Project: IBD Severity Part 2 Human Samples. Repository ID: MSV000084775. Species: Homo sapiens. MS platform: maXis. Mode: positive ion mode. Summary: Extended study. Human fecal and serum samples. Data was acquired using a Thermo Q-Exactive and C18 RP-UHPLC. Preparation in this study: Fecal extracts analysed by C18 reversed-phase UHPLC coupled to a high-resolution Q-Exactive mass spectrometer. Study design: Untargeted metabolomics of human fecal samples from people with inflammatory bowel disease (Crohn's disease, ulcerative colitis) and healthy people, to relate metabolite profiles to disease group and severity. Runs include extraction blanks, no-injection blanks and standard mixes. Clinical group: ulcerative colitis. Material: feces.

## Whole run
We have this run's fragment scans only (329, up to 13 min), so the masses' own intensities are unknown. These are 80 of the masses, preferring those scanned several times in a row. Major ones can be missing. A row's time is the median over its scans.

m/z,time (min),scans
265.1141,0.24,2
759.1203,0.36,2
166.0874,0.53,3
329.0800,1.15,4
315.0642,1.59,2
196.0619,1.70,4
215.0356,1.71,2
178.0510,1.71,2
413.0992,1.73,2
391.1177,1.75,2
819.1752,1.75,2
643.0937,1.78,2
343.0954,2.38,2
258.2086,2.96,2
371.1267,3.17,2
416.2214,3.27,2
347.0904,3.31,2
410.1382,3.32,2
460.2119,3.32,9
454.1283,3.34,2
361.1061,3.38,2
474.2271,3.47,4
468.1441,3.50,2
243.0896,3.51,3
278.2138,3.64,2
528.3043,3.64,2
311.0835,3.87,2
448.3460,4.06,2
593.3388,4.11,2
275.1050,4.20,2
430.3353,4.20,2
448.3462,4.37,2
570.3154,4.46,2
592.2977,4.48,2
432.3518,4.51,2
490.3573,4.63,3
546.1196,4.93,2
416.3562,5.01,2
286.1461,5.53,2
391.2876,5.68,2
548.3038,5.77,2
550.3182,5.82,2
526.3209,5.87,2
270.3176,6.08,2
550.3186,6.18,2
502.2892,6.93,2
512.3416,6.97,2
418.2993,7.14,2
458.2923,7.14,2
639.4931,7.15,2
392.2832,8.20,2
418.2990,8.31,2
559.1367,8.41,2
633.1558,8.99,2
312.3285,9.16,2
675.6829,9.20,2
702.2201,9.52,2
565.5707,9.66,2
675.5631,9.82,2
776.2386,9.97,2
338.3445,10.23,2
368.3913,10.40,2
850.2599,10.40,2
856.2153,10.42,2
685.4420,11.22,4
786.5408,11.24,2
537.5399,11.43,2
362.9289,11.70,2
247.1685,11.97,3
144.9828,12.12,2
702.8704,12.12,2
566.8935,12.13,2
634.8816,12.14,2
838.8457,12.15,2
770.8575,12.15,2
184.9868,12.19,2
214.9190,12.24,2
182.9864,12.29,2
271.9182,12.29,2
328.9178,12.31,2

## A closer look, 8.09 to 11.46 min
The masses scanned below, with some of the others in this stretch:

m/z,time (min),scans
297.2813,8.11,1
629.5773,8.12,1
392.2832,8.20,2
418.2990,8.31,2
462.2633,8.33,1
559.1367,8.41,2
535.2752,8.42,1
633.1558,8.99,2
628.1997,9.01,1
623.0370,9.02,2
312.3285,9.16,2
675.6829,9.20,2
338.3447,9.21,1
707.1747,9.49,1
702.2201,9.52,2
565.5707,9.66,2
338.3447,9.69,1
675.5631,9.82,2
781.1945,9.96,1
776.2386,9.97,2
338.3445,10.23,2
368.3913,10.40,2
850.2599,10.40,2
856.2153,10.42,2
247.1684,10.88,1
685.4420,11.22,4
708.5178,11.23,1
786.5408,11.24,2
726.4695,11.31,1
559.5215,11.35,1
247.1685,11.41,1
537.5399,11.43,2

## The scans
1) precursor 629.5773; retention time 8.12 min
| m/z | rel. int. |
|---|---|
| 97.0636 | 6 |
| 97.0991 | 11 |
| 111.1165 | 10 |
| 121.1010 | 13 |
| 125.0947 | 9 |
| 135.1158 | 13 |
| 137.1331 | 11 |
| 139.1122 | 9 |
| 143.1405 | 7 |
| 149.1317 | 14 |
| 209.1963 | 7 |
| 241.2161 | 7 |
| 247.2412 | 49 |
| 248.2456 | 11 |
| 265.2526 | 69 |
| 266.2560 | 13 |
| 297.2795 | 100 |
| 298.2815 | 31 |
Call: Ion formula probably C38H77O6+. Another ion of the same compound would help confirm this.

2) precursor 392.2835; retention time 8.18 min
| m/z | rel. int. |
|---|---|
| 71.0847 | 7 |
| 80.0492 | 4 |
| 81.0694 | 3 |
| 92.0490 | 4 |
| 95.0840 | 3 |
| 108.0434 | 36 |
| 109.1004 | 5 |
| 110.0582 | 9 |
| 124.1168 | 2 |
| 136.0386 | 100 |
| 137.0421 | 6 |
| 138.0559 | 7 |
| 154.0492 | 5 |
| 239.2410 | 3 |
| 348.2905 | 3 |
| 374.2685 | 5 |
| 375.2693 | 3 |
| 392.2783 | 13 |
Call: [M+H]+ of C23H37NO4; probably 5-(hexadecanoylamino)-2-hydroxybenzoic acid, CCCCCCCCCCCCCCCC(=O)Nc1ccc(O)c(C(=O)O)c1 or a near isomer. Confidence 0.73. Class: Benzene and substituted derivatives.
Peak formulas, by exact mass:
  m/z 392.2783 C23H38NO4+ (precursor)
  m/z 374.2685 C23H36NO3+ (H2O lost)
  m/z 154.0492 C7H8NO3+
  m/z 136.0386 C7H6NO2+
  m/z 109.1004 C8H13+
  m/z 108.0434 C6H6NO+
  m/z 80.0492 C5H6N+
  m/z 71.0847 C5H11+

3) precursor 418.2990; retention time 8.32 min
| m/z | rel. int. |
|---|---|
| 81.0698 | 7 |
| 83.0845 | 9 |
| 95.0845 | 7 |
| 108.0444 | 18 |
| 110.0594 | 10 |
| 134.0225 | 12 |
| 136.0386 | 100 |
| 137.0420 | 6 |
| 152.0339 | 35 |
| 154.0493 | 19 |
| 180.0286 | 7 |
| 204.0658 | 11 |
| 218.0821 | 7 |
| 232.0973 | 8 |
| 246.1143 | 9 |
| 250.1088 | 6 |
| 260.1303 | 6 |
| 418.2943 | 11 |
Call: A weak lead: FA 18:1 amide of 5-aminosalicylic acid, C25H39NO4, [M+H]+. Confidence 0.53.
Peak formulas, by exact mass:
  m/z 418.2943 C25H40NO4+ (precursor)
  m/z 180.0286 C8H6NO4+
  m/z 154.0493 C7H8NO3+
  m/z 152.0339 C7H6NO3+
  m/z 136.0386 C7H6NO2+
  m/z 134.0225 C7H4NO2+
  m/z 110.0594 C6H8NO+
  m/z 108.0444 C6H6NO+
  m/z 95.0845 C7H11+
  m/z 83.0845 C6H11+
  m/z 81.0698 C6H9+

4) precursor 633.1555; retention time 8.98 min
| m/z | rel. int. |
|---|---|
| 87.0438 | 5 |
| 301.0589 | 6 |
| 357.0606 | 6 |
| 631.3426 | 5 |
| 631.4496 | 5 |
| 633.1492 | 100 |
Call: Reads as siloxane background ion. A better scan would help confirm this. Confidence 0.93.

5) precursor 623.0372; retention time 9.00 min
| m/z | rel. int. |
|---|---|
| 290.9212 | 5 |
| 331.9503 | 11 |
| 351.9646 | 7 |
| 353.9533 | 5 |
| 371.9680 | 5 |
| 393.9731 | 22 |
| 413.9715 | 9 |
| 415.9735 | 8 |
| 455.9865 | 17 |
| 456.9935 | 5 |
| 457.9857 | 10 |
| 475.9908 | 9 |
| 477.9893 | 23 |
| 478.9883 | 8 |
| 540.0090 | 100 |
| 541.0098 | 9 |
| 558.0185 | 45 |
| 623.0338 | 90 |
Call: Reads as inorganic or metal-containing ion. A better scan would help confirm this. Confidence 0.78.

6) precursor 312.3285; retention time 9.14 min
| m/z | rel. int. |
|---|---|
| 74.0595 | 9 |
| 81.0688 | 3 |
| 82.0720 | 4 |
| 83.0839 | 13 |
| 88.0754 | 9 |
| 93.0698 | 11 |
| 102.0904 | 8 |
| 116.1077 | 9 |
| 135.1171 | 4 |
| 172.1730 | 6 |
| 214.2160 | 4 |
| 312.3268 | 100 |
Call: C20H42NO+; most likely C20H41NO as [M+H]+. No structure assigned. Confidence 0.90.
Peak formulas, by exact mass:
  m/z 312.3268 C20H42NO+ (precursor)
  m/z 214.2160 C13H28NO+ (C7H14 lost)
  m/z 135.1171 C10H15+
  m/z 102.0904 C5H12NO+
  m/z 93.0698 C7H9+
  m/z 88.0754 C4H10NO+
  m/z 81.0688 C6H9+
  m/z 74.0595 C3H8NO+
Possible structures for C20H41NO [M+H]+ (probability):
  Icosanamide, CCCCCCCCCCCCCCCCCCCC(N)=O: 0.16
  N-decyldecanamide, CCCCCCCCCCNC(=O)CCCCCCCCC: 0.03
  other: 0.81

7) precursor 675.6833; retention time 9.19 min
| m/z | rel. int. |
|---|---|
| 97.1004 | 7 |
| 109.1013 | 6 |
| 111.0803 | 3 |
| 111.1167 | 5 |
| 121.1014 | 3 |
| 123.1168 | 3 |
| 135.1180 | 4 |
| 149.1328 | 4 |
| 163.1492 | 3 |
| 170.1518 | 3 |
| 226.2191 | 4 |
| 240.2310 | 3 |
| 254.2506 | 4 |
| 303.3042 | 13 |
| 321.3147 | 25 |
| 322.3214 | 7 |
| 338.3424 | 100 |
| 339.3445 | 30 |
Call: Ion formula C44H87N2O2+; adduct and structure open. A better scan would help confirm this.

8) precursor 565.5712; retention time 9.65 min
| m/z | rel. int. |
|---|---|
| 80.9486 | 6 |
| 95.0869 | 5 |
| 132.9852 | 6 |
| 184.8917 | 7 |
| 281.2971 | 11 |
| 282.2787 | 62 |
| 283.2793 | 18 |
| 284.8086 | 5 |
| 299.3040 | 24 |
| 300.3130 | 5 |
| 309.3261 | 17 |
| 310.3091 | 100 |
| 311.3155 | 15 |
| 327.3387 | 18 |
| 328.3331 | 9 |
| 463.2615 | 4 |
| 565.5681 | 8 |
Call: [M+H]+ of C36H72N2O2; probably N-[2-(hexadecanoylamino)ethyl]octadecanamide, CCCCCCCCCCCCCCCCCC(=O)NCCNC(=O)CCCCCCCCCCCCCCC or a near isomer. Confidence 0.73. Class: Fatty Acyls.
Peak formulas, by exact mass:
  m/z 565.5681 C36H73N2O2+ (precursor)
  m/z 310.3091 C20H40NO+
  m/z 309.3261 C20H41N2+
  m/z 299.3040 C18H39N2O+
  m/z 282.2787 C18H36NO+

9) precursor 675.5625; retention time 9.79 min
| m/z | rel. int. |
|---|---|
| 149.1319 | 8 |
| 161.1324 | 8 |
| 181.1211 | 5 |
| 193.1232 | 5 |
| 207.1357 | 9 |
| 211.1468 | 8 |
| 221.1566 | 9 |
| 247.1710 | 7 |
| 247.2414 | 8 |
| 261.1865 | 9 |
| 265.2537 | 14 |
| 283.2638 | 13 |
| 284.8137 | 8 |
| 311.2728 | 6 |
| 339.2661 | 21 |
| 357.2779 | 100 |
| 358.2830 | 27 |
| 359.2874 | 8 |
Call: C42H75O6+; most likely C42H74O6 as [M+H]+. No structure assigned. A better scan would help confirm this. Confidence 0.74.
Peak formulas, by exact mass:
  m/z 357.2779 C24H37O2+
  m/z 339.2661 C24H35O+
  m/z 311.2728 C23H35+
  m/z 247.2414 C18H31+
  m/z 211.1468 C16H19+
  m/z 181.1211 C11H17O2+
  m/z 161.1324 C12H17+
  m/z 149.1319 C11H17+
Possible structures for C42H74O6 [M+H]+ (probability):
  CCCCCCC(O)CCCCCCCCCCC(=O)OC1CCC2(C)C(CCC3C2CC(O)C2(C)C(C(C)CCC(=O)O)CCC32)C1 (in silico): 0.06
  CCCCCCC(O)CCCCCCCCCCC(=O)OC1CCC2(C)C(C1)CC(O)C1C2CCC2(C)C(C(C)CCC(=O)O)CCC12 (in silico): 0.04
  other: 0.90

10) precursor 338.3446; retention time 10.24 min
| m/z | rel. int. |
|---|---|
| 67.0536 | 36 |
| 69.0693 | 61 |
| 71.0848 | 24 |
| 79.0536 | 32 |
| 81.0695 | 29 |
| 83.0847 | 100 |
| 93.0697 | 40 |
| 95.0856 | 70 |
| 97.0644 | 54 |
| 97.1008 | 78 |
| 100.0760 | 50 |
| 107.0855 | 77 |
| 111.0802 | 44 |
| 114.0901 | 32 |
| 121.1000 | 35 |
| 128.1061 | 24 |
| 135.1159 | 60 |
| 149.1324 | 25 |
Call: C22H44NO+; most likely C22H43NO as [M+H]+. No structure assigned. Confidence 0.92.
Peak formulas, by exact mass:
  m/z 149.1324 C11H17+
  m/z 135.1159 C10H15+
  m/z 128.1061 C7H14NO+
  m/z 121.1000 C9H13+
  m/z 114.0901 C6H12NO+
  m/z 111.0802 C7H11O+
  m/z 107.0855 C8H11+
  m/z 100.0760 C5H10NO+
  m/z 97.1008 C7H13+
  m/z 97.0644 C6H9O+
  m/z 95.0856 C7H11+
  m/z 93.0697 C7H9+
  m/z 83.0847 C6H11+
  m/z 81.0695 C6H9+
  m/z 79.0536 C6H7+
  m/z 71.0848 C5H11+
  m/z 69.0693 C5H9+
  m/z 67.0536 C5H7+

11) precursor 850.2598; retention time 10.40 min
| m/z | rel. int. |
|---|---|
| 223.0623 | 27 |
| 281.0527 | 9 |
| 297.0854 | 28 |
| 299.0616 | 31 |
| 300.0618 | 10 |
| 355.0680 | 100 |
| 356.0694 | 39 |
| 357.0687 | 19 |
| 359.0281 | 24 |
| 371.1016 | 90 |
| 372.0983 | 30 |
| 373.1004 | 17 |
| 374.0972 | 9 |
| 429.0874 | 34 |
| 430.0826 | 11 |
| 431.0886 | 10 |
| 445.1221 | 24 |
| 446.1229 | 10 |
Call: Reads as siloxane background ion. Confidence 0.95.

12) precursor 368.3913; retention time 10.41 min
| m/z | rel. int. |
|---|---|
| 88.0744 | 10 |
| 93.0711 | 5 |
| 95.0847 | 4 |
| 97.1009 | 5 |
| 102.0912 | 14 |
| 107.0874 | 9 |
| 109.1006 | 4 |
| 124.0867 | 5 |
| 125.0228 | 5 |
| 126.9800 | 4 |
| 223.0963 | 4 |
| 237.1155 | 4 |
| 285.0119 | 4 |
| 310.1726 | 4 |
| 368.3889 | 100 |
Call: Ion formula probably C24H50NO+. A better scan would help confirm this.

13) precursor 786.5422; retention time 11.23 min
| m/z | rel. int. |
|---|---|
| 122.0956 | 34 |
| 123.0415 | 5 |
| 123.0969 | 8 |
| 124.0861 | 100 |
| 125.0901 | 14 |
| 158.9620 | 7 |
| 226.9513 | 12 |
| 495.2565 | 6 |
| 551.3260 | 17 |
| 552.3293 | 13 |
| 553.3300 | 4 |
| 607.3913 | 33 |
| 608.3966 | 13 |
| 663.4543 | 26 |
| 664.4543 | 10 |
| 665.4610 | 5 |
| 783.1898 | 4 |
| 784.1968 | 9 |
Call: Fragments with one fitting formula: 124.0861 C6H10N3+, 122.0956 C8H12N+.

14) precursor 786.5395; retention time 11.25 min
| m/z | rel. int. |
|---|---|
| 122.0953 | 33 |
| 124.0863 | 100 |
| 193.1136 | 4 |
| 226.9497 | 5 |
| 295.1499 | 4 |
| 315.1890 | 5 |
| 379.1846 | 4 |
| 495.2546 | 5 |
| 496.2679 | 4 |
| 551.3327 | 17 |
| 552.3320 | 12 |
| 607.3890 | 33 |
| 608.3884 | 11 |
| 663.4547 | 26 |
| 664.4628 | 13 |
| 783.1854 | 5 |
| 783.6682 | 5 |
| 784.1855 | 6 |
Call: Fragments with one fitting formula: 124.0863 C6H10N3+, 122.0953 C8H12N+.

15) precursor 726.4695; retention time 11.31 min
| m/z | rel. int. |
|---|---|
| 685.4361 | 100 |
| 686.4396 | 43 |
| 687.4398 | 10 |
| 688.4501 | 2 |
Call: Ranked ion formulas (unconfirmed): C35H68NO14+, score 0.23.

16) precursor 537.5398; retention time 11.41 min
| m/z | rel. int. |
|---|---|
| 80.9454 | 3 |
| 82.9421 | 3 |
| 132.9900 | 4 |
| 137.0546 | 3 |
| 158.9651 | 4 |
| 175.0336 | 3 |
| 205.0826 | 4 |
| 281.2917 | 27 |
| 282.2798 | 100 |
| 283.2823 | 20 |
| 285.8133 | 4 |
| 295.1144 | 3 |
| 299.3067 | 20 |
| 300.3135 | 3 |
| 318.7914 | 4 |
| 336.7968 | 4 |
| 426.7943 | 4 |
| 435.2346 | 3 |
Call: Ion formula C34H69N2O2+; adduct and structure open. A better scan would help confirm this.

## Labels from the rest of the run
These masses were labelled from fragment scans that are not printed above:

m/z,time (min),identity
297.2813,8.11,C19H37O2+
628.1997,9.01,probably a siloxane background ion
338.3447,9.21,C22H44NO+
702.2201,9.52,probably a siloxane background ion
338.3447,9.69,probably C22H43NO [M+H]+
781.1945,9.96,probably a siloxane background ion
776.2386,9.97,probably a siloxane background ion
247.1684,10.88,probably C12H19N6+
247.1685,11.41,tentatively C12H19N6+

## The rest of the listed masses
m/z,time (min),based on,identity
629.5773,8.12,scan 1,tentatively C38H77O6+
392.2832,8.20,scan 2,"likely 5-(hexadecanoylamino)-2-hydroxybenzoic acid or an isomer, C23H37NO4 [M+H]+"
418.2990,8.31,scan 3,"tentatively FA 18:1 amide of 5-aminosalicylic acid, C25H39NO4 [M+H]+"
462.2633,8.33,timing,probably [M+2Na-H]+ of the molecule that gives 418.2990 (tentatively FA 18:1 amide of 5-aminosalicylic acid)
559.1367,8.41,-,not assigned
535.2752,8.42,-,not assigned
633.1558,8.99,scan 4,probably a siloxane background ion
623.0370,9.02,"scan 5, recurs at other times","probably an inorganic or metal-containing ion (perhaps background, or a peak's tail)"
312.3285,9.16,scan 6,probably C20H41NO [M+H]+
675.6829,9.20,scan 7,probably C44H87N2O2+
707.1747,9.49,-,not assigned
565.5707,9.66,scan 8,"likely N-[2-(hexadecanoylamino)ethyl]octadecanamide or an isomer, C36H72N2O2 [M+H]+, usually a lab contaminant"
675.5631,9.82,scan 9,probably C42H74O6 [M+H]+
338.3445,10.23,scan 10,probably C22H43NO [M+H]+
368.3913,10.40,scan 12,tentatively C24H50NO+
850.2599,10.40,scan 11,probably a siloxane background ion
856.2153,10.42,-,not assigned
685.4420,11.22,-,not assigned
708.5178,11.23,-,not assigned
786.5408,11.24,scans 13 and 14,not assigned
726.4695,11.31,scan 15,not assigned
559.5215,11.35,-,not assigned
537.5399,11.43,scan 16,probably C34H69N2O2+

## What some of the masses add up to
- At 8.31 min, 2 masses probably come from one molecule, tentatively FA 18:1 amide of 5-aminosalicylic acid (C25H39NO4): 418.2990 [M+H]+ and 462.2633 [M+2Na-H]+.